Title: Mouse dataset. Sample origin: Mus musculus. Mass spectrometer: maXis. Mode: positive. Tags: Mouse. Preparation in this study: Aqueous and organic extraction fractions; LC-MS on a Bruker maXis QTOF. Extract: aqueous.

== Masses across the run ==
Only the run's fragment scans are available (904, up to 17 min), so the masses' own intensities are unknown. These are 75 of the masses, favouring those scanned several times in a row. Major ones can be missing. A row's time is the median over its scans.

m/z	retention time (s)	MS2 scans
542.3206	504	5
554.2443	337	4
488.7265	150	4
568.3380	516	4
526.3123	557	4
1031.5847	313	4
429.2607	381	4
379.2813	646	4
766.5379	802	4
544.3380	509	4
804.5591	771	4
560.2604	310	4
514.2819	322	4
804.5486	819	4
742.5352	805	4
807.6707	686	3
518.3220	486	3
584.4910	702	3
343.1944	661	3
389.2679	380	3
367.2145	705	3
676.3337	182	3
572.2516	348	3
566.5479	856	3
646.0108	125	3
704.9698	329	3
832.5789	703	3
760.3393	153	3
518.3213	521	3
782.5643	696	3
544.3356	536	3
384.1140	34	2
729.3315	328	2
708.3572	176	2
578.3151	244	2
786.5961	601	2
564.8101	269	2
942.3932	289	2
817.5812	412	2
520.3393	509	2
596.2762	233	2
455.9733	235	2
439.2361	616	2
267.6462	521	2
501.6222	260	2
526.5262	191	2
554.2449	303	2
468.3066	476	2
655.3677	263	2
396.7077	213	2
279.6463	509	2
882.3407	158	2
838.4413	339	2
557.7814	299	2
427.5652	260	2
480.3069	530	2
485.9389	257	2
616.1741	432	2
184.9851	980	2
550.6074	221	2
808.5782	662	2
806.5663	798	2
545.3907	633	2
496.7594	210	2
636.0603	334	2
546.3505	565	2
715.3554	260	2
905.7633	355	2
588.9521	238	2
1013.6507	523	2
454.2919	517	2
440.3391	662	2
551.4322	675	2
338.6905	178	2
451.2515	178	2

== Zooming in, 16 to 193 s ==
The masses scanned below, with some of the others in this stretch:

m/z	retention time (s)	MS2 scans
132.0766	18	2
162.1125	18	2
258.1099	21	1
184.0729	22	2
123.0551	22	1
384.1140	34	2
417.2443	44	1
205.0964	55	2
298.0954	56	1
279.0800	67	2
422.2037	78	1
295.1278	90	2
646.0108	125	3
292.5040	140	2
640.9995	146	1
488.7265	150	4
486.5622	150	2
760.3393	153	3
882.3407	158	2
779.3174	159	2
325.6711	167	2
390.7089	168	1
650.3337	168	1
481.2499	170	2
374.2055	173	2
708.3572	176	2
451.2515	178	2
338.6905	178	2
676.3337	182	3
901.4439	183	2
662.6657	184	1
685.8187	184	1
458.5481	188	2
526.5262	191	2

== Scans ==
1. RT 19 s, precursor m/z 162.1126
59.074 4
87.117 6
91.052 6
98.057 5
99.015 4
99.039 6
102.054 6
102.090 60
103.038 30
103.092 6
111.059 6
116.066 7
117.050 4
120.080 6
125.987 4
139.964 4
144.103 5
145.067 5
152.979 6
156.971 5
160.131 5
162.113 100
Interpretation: The ion is C7H16NO3+. (p = 0.95).
Fragment ions:
  162.113: C7H16NO3+ precursor
  103.038: C4H7O3+ (loss of C3H9N)
  102.090: C5H12NO+ (loss of C2H4O2)
  102.054: C4H8NO2+ (loss of C3H8O)
  87.117: C6H15+ (loss of CHNO3)

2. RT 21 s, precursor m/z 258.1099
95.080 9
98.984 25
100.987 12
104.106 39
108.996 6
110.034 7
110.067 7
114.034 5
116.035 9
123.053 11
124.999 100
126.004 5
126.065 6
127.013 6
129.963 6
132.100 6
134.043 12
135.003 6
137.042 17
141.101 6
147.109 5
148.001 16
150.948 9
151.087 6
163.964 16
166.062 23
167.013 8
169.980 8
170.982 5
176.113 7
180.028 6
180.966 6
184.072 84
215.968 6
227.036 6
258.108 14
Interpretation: The ion is C8H21NO6P+. (p = 0.97).
Fragment ions:
  258.108: C8H21NO6P+ precursor
  184.072: C5H15NO4P+ (loss of C3H6O2)
  166.062: C5H13NO3P+ (loss of C3H8O3)
  124.999: C2H6O4P+
  116.035: C4H6NO3+
  104.106: C5H14NO+
  98.984: H4O4P+

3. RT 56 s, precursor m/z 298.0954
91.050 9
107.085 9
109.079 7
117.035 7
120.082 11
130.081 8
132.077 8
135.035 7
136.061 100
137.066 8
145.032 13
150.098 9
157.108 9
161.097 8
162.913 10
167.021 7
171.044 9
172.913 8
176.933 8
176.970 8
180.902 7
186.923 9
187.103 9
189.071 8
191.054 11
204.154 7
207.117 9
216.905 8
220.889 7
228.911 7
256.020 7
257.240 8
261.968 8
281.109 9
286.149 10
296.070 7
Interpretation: Tentatively 5'-methylthioadenosine, CSCC1OC(n2cnc3c(N)ncnc32)C(O)C1O or a related isomer (C11H15N5O3S, [M+H]+). (p = 0.58).
Chance of each structure for C11H15N5O3S [M+H]+:
  0.38 5'-methylthioadenosine, CSCC1OC(n2cnc3c(N)ncnc32)C(O)C1O
  0.62 other
Fragment ions:
  191.054: C8H7N4O2+
  157.108: C6H13N4O+
  145.032: C6H9O2S+
  136.061: C5H6N5+
  132.077: C4H10N3O2+
  107.085: C8H11+
  91.050: C2H7N2O2+

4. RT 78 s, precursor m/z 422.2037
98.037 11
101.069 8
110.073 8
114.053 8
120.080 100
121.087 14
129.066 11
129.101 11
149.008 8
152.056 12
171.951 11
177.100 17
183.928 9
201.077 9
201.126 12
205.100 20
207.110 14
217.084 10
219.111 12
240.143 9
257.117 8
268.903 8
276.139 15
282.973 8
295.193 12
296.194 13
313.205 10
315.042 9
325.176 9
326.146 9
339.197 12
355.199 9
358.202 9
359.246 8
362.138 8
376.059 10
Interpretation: Ion C19H28N5O6+, likely [M+H]+ of C19H27N5O6; structure open. This scan alone may not settle the call. (p = 0.82).
Fragment ions:
  326.146: C13H20N5O5+ (loss of C6H8O)
  325.176: C16H25N2O5+ (loss of C3H3N3O)
  295.193: C18H23N4+
  257.117: C16H17O3+
  219.111: C12H15N2O2+
  205.100: C16H13+
  201.126: C14H17O+
  129.066: C5H9N2O2+
  120.080: C8H10N+

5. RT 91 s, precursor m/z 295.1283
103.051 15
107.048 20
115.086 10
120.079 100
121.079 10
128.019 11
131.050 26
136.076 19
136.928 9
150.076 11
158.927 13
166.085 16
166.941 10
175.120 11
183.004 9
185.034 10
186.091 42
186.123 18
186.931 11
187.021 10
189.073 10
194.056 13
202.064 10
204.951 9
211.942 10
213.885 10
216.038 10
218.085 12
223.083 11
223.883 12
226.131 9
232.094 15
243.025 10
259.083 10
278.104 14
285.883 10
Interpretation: The ion is C14H19N2O5+. This scan alone may not settle the call.

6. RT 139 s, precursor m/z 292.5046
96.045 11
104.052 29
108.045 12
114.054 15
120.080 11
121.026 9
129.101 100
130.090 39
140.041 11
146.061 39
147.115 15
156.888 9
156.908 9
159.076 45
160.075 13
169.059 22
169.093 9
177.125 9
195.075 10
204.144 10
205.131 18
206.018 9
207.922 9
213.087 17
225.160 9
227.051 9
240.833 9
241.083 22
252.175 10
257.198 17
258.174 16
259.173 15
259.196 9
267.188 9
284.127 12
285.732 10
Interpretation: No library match. No confident formula.

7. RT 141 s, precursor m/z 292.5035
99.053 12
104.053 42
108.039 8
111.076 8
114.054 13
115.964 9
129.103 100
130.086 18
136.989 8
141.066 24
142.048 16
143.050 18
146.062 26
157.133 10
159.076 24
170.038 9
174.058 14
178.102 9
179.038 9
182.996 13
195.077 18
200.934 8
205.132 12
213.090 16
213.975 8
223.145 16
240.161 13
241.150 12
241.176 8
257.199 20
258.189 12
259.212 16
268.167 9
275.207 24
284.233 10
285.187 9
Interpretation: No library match. No confident formula.

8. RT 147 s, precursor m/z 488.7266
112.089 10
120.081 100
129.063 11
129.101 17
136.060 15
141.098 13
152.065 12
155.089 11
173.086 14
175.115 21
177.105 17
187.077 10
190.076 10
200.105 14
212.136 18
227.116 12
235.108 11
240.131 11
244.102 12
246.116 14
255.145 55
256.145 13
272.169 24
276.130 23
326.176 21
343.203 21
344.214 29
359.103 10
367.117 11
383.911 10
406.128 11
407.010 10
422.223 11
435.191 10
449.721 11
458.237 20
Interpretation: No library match. No confident formula. Low-mass fragments fit 120.081 C8H10N+. Commonly read as 120.081 (phenylalanine immonium), though other structures fit.

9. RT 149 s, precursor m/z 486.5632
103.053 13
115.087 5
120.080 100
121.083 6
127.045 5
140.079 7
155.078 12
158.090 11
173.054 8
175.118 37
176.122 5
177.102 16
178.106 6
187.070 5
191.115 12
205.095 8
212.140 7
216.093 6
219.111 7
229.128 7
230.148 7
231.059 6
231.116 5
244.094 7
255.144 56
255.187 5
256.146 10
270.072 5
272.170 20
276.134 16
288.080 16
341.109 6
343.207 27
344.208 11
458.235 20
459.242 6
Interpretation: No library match. No confident formula. Low-mass fragments fit 173.054 C6H9N2O4+, 120.080 C8H10N+, 115.087 C5H11N2O+. Commonly read as 120.080 (phenylalanine immonium), though other structures fit.

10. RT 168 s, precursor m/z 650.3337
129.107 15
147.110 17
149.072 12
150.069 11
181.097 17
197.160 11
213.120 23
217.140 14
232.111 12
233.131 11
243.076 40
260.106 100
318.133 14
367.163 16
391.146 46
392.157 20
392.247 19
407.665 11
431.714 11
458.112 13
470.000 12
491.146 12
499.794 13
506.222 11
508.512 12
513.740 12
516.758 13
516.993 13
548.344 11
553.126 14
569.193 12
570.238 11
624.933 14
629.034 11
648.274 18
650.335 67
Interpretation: Formula only (level 4): C36H40FN9O2, [M+H]+.
Fragment ions:
  650.335: C36H41FN9O2+ precursor
  491.146: C27H18FN7O2+•
  391.146: C28H20FO+
  243.076: C11H9N5O2+•
  217.140: C7H17N6O2+
  181.097: C9H13N2O2+
  149.072: C5H10FN2O2+

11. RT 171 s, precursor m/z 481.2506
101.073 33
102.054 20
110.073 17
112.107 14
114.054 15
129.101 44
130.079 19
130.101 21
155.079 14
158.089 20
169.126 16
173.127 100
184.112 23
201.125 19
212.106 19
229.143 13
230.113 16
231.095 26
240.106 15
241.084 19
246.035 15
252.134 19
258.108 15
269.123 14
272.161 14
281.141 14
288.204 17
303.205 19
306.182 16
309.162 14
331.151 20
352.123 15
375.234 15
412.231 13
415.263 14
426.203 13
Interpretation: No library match. No confident formula. Low-mass fragments fit 114.054 C5H8NO2+, 102.054 C4H8NO2+.

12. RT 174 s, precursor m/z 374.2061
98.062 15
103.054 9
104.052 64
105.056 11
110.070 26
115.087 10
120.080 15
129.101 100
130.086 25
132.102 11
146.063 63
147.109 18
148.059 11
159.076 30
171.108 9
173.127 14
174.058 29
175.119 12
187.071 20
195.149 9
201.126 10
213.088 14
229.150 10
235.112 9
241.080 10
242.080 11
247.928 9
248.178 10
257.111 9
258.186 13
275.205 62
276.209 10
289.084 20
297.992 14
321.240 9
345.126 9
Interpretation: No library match. No confident formula. Low-mass fragments fit 132.102 C6H14NO2+, 130.086 C6H12NO2+, 115.087 C5H11N2O+, 103.054 C8H7+.

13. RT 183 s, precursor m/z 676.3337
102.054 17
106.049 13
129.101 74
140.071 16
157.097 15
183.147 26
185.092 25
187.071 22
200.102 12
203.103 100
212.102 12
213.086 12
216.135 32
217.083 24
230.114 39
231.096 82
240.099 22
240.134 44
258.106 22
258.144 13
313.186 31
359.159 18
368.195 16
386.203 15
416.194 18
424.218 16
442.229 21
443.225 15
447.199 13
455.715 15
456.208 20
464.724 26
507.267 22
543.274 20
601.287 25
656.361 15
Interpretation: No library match. No confident formula. Low-mass fragments fit 140.071 C7H10NO2+, 106.049 C3H8NO3+, 102.054 C4H8NO2+.

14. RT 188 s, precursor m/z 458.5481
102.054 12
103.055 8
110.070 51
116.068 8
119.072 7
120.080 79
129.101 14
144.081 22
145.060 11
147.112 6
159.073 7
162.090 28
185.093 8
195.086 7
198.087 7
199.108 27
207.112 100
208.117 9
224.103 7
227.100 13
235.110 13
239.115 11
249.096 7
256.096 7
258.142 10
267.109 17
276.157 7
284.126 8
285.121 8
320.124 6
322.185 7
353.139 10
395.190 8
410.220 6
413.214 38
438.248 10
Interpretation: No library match. No confident formula. Low-mass fragments fit 147.112 C6H15N2O2+, 145.060 C5H9N2O3+, 144.081 C10H10N+, 103.055 C8H7+, 102.054 C4H8NO2+.

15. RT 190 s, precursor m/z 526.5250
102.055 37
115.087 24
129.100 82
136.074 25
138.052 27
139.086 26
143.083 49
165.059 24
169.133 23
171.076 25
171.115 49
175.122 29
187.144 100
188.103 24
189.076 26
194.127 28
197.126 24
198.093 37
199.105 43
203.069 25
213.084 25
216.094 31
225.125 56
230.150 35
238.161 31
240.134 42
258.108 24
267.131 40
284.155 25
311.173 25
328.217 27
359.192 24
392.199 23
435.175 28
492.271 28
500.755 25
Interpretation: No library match. No confident formula. Low-mass fragments fit 115.087 C5H11N2O+, 102.055 C4H8NO2+.

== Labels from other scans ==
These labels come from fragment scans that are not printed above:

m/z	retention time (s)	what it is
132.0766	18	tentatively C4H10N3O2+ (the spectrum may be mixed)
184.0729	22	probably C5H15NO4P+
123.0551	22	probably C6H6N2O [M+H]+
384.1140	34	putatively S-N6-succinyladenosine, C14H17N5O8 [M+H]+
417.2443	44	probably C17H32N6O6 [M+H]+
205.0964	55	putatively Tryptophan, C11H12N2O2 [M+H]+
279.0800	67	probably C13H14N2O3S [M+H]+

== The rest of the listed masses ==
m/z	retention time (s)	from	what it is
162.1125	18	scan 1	C7H16NO3+
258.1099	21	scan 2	C8H21NO6P+
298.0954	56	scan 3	tentatively 5'-methylthioadenosine or an isomer, C11H15N5O3S [M+H]+
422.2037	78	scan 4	probably C19H27N5O6 [M+H]+
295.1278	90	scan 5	probably C14H19N2O5+
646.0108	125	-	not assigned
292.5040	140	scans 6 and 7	not assigned
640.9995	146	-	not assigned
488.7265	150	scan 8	not assigned
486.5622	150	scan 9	not assigned
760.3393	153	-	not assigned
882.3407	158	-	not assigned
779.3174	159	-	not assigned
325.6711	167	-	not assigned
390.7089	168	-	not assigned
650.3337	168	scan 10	probably C36H40FN9O2 [M+H]+
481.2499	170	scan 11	not assigned
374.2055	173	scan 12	not assigned
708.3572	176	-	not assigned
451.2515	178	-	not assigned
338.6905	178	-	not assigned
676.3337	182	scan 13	not assigned
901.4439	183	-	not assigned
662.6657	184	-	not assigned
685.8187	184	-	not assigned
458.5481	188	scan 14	not assigned
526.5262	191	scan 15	not assigned